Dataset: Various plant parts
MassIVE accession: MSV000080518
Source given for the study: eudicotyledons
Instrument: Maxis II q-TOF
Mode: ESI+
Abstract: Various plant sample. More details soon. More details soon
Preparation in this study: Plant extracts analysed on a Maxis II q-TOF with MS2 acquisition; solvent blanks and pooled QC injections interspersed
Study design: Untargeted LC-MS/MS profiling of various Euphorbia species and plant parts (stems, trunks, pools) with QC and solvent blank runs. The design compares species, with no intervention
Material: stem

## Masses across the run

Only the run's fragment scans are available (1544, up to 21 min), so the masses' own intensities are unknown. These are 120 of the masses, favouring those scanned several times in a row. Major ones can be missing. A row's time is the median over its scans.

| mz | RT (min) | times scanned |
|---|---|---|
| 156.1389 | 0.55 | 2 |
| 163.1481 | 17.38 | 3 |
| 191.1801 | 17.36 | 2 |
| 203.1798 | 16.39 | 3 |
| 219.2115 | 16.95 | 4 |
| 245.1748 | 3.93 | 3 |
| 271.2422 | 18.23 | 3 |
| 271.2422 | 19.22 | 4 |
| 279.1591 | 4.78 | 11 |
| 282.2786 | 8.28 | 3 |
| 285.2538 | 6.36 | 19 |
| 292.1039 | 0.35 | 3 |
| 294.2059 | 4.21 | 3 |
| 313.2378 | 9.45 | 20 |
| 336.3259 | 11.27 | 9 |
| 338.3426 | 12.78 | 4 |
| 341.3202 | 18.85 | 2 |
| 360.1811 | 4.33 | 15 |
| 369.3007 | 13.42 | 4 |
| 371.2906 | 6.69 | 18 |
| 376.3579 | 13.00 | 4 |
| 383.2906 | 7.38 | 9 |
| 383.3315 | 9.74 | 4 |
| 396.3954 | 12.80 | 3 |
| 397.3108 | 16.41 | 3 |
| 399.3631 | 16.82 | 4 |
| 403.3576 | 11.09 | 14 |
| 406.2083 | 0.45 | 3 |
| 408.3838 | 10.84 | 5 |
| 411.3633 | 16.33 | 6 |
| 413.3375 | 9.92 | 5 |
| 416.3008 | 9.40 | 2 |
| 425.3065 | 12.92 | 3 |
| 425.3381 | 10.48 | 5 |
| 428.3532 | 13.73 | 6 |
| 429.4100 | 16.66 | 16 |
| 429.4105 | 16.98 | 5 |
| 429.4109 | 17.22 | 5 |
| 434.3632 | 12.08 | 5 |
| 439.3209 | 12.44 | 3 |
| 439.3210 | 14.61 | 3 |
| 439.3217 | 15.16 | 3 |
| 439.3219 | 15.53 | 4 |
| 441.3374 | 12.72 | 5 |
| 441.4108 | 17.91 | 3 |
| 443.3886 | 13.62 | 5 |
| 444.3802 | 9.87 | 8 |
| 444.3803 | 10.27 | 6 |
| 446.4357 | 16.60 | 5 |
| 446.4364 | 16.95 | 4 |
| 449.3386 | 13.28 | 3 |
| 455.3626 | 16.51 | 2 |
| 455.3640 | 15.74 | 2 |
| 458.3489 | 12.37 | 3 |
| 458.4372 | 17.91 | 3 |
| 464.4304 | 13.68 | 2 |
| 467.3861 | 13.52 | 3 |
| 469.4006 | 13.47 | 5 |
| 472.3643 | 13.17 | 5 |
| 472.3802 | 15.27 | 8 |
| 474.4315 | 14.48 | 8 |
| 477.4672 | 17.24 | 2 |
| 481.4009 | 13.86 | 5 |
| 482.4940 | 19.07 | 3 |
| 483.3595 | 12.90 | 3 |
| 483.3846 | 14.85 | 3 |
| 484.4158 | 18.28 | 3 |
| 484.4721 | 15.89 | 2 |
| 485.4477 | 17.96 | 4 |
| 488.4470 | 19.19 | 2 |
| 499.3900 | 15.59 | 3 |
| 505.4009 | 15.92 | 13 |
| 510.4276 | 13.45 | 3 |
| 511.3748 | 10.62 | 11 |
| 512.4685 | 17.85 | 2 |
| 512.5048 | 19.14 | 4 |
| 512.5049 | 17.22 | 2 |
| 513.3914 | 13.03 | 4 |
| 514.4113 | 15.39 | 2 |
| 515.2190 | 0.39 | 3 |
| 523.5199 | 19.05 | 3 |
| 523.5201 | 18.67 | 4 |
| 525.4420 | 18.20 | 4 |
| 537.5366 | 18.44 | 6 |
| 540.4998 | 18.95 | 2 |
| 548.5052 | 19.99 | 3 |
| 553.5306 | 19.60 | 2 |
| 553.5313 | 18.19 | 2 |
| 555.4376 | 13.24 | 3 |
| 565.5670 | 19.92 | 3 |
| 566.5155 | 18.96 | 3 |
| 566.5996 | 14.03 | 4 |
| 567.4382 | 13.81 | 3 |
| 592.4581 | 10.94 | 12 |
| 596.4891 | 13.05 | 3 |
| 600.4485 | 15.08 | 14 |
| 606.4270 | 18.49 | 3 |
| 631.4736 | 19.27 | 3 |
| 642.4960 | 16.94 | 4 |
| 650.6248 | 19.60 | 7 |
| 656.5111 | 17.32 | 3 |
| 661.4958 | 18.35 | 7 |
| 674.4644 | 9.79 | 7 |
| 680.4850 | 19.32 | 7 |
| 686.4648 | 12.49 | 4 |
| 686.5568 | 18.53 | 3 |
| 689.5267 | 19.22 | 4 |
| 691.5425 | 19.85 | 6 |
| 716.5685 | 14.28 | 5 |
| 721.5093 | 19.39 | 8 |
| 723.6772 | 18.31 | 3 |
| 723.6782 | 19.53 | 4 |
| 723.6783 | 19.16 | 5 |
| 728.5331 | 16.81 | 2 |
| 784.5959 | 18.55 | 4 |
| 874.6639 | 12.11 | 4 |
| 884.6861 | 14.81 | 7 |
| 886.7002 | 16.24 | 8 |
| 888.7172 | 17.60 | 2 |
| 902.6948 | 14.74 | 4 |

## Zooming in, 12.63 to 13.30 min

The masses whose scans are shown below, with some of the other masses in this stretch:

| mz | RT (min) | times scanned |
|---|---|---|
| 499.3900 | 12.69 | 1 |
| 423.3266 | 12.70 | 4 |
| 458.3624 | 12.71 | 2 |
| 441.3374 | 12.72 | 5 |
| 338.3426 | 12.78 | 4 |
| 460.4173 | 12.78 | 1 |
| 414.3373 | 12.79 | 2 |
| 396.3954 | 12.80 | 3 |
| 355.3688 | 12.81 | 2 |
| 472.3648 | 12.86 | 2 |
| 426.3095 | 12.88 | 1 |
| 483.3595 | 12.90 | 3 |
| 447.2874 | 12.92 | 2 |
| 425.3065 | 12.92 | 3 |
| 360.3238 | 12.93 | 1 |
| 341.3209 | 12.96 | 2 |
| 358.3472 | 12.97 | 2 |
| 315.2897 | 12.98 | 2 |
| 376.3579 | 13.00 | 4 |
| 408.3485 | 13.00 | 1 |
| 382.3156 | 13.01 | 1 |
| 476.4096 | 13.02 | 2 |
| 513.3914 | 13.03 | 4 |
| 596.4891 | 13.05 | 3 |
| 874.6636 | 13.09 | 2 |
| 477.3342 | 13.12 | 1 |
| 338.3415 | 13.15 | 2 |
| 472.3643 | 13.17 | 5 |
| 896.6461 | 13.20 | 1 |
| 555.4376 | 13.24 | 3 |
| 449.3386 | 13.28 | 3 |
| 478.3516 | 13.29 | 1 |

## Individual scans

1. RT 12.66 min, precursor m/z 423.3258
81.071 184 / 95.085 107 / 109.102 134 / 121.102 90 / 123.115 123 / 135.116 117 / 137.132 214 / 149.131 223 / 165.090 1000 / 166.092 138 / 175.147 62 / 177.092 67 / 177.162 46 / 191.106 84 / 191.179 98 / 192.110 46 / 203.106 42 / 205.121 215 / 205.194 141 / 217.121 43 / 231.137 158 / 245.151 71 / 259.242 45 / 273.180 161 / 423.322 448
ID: Ion formula C29H43O2+; adduct and structure open.

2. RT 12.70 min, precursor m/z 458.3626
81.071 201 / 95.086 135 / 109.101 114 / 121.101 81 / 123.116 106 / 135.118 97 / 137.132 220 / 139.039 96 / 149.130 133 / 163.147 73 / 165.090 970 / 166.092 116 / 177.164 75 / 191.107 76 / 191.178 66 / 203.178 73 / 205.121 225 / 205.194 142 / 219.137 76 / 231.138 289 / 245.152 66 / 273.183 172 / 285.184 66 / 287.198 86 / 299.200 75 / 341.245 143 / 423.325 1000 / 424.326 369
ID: Ion C29H48NO3+, likely [M+NH4]+ of C29H44O3; structure open.
Peaks:
  423.325 = C29H43O2+ (loss of H2O + NH3)
  341.245 = C23H33O2+
  299.200 = C20H27O2+
  285.184 = C19H25O2+
  273.183 = C18H25O2+
  245.152 = C16H21O2+
  231.138 = C15H19O2+
  219.137 = C14H19O2+
  205.194 = C15H25+
  205.121 = C13H17O2+
  191.178 = C14H23+
  191.107 = C12H15O2+
  177.164 = C13H21+
  165.090 = C10H13O2+
  139.039 = C7H7O3+
  137.132 = C10H17+
  109.101 = C8H13+
  95.086 = C7H11+
  81.071 = C6H9+
Possible structures for C29H44O3 [M+NH4]+ (probability):
  0.16 Vatiquinone, CC(C)=CCCC(C)=CCCC(C)=CCCC(C)(O)CCC1=C(C)C(=O)C(C)=C(C)C1=O
  0.07 CC(C)=CCCC(C)=CCCC(C)=CCCC1(C)CCc2c(CO)c(O)c(C)c(C)c2O1
  0.03 13'-hydroxy-alpha-tocotrienol, CC(=CCCC(C)=CCCC(C)=CCCC1(C)CCc2c(C)c(O)c(C)c(C)c2O1)CO
  0.74 not listed

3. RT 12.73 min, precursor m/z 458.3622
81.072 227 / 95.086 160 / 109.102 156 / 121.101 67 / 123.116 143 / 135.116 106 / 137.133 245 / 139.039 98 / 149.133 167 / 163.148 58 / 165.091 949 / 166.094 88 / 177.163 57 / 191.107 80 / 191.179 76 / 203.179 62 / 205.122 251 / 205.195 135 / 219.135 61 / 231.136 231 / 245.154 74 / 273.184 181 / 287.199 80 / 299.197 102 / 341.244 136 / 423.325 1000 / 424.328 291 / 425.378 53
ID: Ion C29H48NO3+, likely [M+NH4]+ of C29H44O3; structure open.
Peaks:
  423.325 = C29H43O2+ (loss of H2O + NH3)
  287.199 = C19H27O2+
  273.184 = C18H25O2+
  245.154 = C16H21O2+
  231.136 = C15H19O2+
  205.195 = C15H25+
  205.122 = C13H17O2+
  203.179 = C15H23+
  191.179 = C14H23+
  191.107 = C12H15O2+
  177.163 = C13H21+
  165.091 = C10H13O2+
  139.039 = C7H7O3+
  137.133 = C10H17+
  109.102 = C8H13+
  95.086 = C7H11+
Possible structures for C29H44O3 [M+NH4]+ (probability):
  0.16 Vatiquinone, CC(C)=CCCC(C)=CCCC(C)=CCCC(C)(O)CCC1=C(C)C(=O)C(C)=C(C)C1=O
  0.07 CC(C)=CCCC(C)=CCCC(C)=CCCC1(C)CCc2c(CO)c(O)c(C)c(C)c2O1
  0.03 13'-hydroxy-alpha-tocotrienol, CC(=CCCC(C)=CCCC(C)=CCCC1(C)CCc2c(C)c(O)c(C)c(C)c2O1)CO
  0.74 not listed

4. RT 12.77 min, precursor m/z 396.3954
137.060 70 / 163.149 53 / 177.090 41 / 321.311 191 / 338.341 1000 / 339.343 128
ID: Tentative composition C24H50N3O+. This ion alone may not settle the call.
Peaks:
  338.341 = C22H44NO+ (loss of C2H6N2)

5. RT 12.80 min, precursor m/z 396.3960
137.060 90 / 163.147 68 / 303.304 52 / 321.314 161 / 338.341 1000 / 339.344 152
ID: Tentative composition C24H50N3O+. This ion alone may not settle the call.
Peaks:
  338.341 = C22H44NO+ (loss of C2H6N2)
  321.314 = C22H41O+ (loss of C2H9N3)
  303.304 = C22H39+

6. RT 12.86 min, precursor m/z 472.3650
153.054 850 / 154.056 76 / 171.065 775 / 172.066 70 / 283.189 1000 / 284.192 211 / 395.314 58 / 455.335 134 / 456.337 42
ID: Ion C26H50NO6+, likely [M+NH4]+ of C26H46O6; structure open.
Peaks:
  455.335 = C26H47O6+ (loss of NH3)
  395.314 = C24H43O4+ (loss of C2H7NO2)
  283.189 = C16H27O4+
  171.065 = C8H11O4+
  153.054 = C8H9O3+

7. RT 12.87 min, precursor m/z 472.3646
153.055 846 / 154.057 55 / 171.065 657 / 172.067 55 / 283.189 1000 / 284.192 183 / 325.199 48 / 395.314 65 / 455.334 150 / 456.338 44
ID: Ion C26H50NO6+, likely [M+NH4]+ of C26H46O6; structure open.
Peaks:
  455.334 = C26H47O6+ (loss of NH3)
  395.314 = C24H43O4+ (loss of C2H7NO2)
  283.189 = C16H27O4+
  171.065 = C8H11O4+
  153.055 = C8H9O3+

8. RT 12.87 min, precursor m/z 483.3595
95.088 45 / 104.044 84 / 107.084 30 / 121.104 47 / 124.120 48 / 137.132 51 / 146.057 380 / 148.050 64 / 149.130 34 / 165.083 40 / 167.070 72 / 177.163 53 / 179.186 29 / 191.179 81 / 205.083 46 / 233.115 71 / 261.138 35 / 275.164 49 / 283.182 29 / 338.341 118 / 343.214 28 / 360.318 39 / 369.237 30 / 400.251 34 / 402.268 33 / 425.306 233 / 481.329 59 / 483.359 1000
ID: Tentative composition C30H47N2O3+.

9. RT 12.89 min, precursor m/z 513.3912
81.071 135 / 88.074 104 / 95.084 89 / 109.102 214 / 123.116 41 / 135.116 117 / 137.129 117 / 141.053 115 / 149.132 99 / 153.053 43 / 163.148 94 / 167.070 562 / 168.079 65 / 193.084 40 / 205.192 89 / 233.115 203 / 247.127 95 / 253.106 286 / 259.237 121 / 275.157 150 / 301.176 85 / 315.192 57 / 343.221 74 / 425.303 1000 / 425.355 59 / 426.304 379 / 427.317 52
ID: Tentative composition C28H53N2O6+. This ion alone may not settle the call.
Peaks:
  425.303 = C23H41N2O5+ (loss of C5H12O)
  343.221 = C17H31N2O5+
  315.192 = C15H27N2O5+
  301.176 = C14H25N2O5+
  259.237 = C14H31N2O2+
  253.106 = C13H17O5+
  205.192 = C10H25N2O2+
  167.070 = C9H11O3+
  141.053 = C7H9O3+
  109.102 = C8H13+
  81.071 = C6H9+

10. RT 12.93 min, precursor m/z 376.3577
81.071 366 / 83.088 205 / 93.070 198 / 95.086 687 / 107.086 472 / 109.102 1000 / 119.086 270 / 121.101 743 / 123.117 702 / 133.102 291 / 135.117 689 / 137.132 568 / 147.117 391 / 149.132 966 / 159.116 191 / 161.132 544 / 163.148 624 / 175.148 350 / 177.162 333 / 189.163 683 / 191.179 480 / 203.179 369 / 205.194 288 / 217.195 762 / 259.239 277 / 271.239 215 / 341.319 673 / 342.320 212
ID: Ion C25H46NO+, likely [M+NH4]+ of C25H42O; structure open.
Peaks:
  341.319 = C25H41+ (loss of H2O + NH3)
  217.195 = C16H25+
  205.194 = C15H25+
  203.179 = C15H23+
  191.179 = C14H23+
  189.163 = C14H21+
  175.148 = C13H19+
  161.132 = C12H17+
  159.116 = C12H15+
  147.117 = C11H15+
  137.132 = C10H17+
  133.102 = C10H13+
  119.086 = C9H11+
  109.102 = C8H13+
  107.086 = C8H11+
  95.086 = C7H11+
  93.070 = C7H9+
  81.071 = C6H9+

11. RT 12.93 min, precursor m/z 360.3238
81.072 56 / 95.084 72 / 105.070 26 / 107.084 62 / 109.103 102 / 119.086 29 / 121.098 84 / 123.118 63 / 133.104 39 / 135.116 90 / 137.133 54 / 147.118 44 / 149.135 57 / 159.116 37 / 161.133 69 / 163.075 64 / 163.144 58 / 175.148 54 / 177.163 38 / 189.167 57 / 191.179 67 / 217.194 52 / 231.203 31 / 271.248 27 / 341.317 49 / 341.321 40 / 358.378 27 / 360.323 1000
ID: Ion formula C22H43NNaO+; adduct and structure open. This ion alone may not settle the call.

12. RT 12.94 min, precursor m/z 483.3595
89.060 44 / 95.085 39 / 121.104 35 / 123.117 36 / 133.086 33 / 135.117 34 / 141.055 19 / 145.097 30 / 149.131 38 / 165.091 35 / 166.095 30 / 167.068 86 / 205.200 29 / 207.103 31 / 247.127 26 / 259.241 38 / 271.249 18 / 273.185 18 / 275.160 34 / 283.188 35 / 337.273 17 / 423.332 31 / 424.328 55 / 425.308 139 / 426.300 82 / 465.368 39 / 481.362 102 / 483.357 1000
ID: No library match. Formula: undetermined. By mass alone: 95.085 C7H11+, 89.060 C4H9O2+. Possible markers: 89.060 (polyethylene glycol unit).

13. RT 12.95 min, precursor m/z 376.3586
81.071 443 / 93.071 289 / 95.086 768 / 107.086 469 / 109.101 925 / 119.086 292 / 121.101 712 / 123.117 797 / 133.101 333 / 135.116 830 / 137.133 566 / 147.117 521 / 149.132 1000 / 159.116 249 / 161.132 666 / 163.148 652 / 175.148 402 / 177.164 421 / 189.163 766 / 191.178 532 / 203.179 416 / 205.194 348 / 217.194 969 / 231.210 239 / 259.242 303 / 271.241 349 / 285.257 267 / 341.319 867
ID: Ion C25H46NO+, likely [M+NH4]+ of C25H42O; structure open. Likely class: Prenol lipids.
Peaks:
  341.319 = C25H41+ (loss of H2O + NH3)
  259.242 = C19H31+
  231.210 = C17H27+
  217.194 = C16H25+
  205.194 = C15H25+
  203.179 = C15H23+
  189.163 = C14H21+
  177.164 = C13H21+
  175.148 = C13H19+
  161.132 = C12H17+
  159.116 = C12H15+
  147.117 = C11H15+
  137.133 = C10H17+
  133.101 = C10H13+
  119.086 = C9H11+
  109.101 = C8H13+
  107.086 = C8H11+
  95.086 = C7H11+
  93.071 = C7H9+

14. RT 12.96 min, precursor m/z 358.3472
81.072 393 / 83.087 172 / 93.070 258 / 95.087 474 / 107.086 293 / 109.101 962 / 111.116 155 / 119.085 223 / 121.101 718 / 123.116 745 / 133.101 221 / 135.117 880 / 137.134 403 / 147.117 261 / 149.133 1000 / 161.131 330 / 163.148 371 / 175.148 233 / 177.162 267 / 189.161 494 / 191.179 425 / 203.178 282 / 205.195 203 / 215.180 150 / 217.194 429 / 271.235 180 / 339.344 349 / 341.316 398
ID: Ion formula C25H44N+; adduct and structure open.
Peaks:
  217.194 = C16H25+
  215.180 = C16H23+
  205.195 = C15H25+
  191.179 = C14H23+
  175.148 = C13H19+
  161.131 = C12H17+
  147.117 = C11H15+
  133.101 = C10H13+
  119.085 = C9H11+
  111.116 = C8H15+
  109.101 = C8H13+
  107.086 = C8H11+
  95.087 = C7H11+
  93.070 = C7H9+

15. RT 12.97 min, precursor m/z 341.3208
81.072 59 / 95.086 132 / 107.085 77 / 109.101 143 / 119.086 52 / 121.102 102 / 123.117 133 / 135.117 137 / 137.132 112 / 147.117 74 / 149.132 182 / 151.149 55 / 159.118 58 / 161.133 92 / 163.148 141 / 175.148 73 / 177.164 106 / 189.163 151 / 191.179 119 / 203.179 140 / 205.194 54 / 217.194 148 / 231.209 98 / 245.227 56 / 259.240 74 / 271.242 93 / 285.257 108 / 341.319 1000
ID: Comes out with scan 10, and together they fit one molecule, C25H42O, as [M+NH4]+ there and [M+H-H2O]+ here. The ion is then C25H41+.
Peaks:
  341.319 = precursor
  285.257 = C21H33+ (loss of C4H8)
  271.242 = C20H31+ (loss of C5H10)
  245.227 = C18H29+ (loss of C7H12)
  217.194 = C16H25+
  205.194 = C15H25+
  203.179 = C15H23+
  191.179 = C14H23+
  189.163 = C14H21+
  177.164 = C13H21+
  175.148 = C13H19+
  161.133 = C12H17+
  151.149 = C11H19+
  147.117 = C11H15+
  137.132 = C10H17+
  119.086 = C9H11+
  109.101 = C8H13+
  107.085 = C8H11+
  95.086 = C7H11+

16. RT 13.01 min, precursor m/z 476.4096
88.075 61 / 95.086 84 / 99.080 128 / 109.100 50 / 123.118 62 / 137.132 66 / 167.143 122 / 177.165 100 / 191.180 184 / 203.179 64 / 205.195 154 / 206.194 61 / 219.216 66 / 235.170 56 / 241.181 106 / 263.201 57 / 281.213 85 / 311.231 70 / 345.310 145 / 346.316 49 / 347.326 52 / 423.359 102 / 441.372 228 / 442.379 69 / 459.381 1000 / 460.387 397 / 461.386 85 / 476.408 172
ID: Tentative composition C30H54NO3+.
Peaks:
  476.408 = precursor
  460.387 = C30H52O3+•
  459.381 = C30H51O3+ (loss of NH3)
  441.372 = C30H49O2+ (loss of H2O + NH3)
  423.359 = C30H47O+ (loss of 2 H2O + NH3)
  281.213 = C17H29O3+
  263.201 = C17H27O2+
  241.181 = C14H25O3+
  235.170 = C15H23O2+
  205.195 = C15H25+
  203.179 = C15H23+
  191.180 = C14H23+
  177.165 = C13H21+
  167.143 = C11H19O+
  137.132 = C10H17+
  109.100 = C8H13+
  99.080 = C6H11O+
  95.086 = C7H11+

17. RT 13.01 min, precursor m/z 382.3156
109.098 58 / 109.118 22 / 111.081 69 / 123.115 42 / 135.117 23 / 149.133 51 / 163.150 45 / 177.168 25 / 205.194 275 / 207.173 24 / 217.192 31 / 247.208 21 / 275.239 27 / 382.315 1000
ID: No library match. Formula: undetermined.

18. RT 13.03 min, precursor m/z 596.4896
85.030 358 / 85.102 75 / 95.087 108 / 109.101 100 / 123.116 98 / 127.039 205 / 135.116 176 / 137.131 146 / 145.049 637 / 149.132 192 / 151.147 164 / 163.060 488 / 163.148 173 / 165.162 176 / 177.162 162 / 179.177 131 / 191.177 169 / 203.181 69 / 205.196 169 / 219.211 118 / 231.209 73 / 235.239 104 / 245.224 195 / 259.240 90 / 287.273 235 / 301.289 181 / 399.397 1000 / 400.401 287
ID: Tentatively CCC(CCC(C)C1CCC2C3CCC4CC(OC5OC(CO)C(O)C(O)C5O)CCC4(C)C3CCC12C)C(C)C or a related isomer (C35H62O6, [M+NH4]+). Likely class: Steroids and steroid derivatives.
Peaks:
  399.397 = C29H51+
  301.289 = C22H37+
  287.273 = C21H35+
  259.240 = C19H31+
  231.209 = C17H27+
  219.211 = C16H27+
  205.196 = C15H25+
  163.060 = C6H11O5+
  151.147 = C11H19+
  145.049 = C6H9O4+
  127.039 = C6H7O3+
  109.101 = C8H13+
  85.102 = C6H13+
Possible structures for C35H62O6 [M+NH4]+ (probability):
  0.20 CCC(CCC(C)C1CCC2C3CCC4CC(OC5OC(CO)C(O)C(O)C5O)CCC4(C)C3CCC12C)C(C)C
  0.80 not listed

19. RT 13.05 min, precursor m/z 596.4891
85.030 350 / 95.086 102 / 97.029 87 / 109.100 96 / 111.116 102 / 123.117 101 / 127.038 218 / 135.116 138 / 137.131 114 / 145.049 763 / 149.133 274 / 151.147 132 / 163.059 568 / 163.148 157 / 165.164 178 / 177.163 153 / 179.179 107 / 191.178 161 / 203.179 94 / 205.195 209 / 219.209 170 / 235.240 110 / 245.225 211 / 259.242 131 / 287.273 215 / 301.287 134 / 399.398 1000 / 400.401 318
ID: Tentatively CCC(CCC(C)C1CCC2C3CCC4CC(OC5OC(CO)C(O)C(O)C5O)CCC4(C)C3CCC12C)C(C)C or a related isomer (C35H62O6, [M+NH4]+).
Peaks:
  399.398 = C29H51+
  301.287 = C22H37+
  287.273 = C21H35+
  259.242 = C19H31+
  245.225 = C18H29+
  219.209 = C16H27+
  205.195 = C15H25+
  203.179 = C15H23+
  191.178 = C14H23+
  179.179 = C13H23+
  177.163 = C13H21+
  165.164 = C12H21+
  163.059 = C6H11O5+
  151.147 = C11H19+
  145.049 = C6H9O4+
  127.038 = C6H7O3+
  111.116 = C8H15+
  109.100 = C8H13+
  97.029 = C5H5O2+
  95.086 = C7H11+
Possible structures for C35H62O6 [M+NH4]+ (probability):
  0.20 CCC(CCC(C)C1CCC2C3CCC4CC(OC5OC(CO)C(O)C(O)C5O)CCC4(C)C3CCC12C)C(C)C
  0.80 not listed

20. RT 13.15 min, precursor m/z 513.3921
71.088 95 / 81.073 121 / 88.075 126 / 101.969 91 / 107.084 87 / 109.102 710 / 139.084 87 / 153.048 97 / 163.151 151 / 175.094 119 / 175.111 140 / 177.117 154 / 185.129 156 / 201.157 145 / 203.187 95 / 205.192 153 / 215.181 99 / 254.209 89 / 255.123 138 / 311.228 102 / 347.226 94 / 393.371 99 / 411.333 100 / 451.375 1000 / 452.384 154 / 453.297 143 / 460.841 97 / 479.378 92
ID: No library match. Formula: undetermined. By mass alone: 109.102 C8H13+, 88.075 C4H10NO+.

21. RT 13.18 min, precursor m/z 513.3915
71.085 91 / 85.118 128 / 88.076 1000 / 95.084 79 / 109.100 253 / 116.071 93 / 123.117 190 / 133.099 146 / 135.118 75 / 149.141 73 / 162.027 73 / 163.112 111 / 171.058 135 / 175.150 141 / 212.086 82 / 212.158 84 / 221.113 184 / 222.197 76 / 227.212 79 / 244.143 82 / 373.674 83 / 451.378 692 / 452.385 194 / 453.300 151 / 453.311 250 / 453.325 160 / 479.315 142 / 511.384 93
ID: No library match. Formula: undetermined. By mass alone: 116.071 C5H10NO2+, 109.100 C8H13+, 88.076 C4H10NO+, 71.085 C5H11+.

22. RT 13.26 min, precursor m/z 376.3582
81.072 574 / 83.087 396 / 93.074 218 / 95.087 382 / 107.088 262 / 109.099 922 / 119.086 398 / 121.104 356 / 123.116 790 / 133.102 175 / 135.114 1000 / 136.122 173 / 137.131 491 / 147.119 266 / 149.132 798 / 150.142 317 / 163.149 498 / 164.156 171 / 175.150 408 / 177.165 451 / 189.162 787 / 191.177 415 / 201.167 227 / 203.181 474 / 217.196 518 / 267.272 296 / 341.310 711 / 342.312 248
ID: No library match. Formula: undetermined. By mass alone: 119.086 C9H11+.

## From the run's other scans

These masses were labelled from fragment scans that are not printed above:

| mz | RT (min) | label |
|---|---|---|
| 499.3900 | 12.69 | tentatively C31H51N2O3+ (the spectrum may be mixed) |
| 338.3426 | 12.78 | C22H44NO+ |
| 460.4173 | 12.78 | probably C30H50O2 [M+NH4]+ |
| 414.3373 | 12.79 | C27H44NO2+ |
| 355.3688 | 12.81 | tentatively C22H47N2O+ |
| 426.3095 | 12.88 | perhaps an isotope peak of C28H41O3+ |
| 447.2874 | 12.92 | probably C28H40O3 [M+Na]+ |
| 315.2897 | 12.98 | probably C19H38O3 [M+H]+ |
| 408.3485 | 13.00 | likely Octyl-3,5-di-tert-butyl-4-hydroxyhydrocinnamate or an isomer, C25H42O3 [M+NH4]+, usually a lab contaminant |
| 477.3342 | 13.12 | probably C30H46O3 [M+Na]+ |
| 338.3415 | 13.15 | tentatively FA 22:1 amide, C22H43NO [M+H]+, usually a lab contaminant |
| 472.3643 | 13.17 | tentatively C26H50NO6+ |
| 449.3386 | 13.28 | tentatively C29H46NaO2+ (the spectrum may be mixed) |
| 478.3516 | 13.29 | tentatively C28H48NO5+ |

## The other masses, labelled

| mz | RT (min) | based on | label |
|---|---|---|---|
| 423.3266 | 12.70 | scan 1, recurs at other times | probably C29H43O2+ (perhaps background, or a peak's tail) |
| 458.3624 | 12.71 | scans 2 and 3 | probably C29H44O3 [M+NH4]+ |
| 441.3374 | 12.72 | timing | probably [M+H]+ of the molecule that gives 458.3624 (C29H44O3) |
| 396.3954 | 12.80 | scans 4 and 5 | tentatively C24H50N3O+ |
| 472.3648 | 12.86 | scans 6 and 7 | probably C26H46O6 [M+NH4]+ |
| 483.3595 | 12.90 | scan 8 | tentatively C30H47N2O3+ |
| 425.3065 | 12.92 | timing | probably [M+H]+ of the molecule that gives 447.2874 (C28H40O3) |
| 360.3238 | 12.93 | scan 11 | probably C22H43NNaO+ |
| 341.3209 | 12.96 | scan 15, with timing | probably [M+H-H2O]+ of the molecule that gives 376.3579 (C25H42O) |
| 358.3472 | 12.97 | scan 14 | C25H44N+ |
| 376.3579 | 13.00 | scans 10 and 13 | probably C25H42O [M+NH4]+ |
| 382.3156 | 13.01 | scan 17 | unassigned |
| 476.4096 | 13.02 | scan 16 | tentatively C30H54NO3+ |
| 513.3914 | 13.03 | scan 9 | tentatively C28H53N2O6+ |
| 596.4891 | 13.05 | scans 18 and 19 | tentatively CCC(CCC(C)C1CCC2C3CCC4CC(OC5OC(CO)C(O)C(O)C5O)CCC4(C)C3CCC12C)C(C)C or an isomer, C35H62O6 [M+NH4]+ |
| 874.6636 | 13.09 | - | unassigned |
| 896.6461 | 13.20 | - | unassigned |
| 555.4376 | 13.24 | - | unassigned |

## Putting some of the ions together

- At 12.71 min, 2 masses probably come from one molecule, C29H44O3: 458.3624 [M+NH4]+ and 441.3374 [M+H]+.
- At 12.92 min, 2 masses probably come from one molecule, C28H40O3: 447.2874 [M+Na]+ and 425.3065 [M+H]+.
- At 13.00 min, 2 masses probably come from one molecule, C25H42O: 376.3579 [M+NH4]+ and 341.3209 [M+H-H2O]+.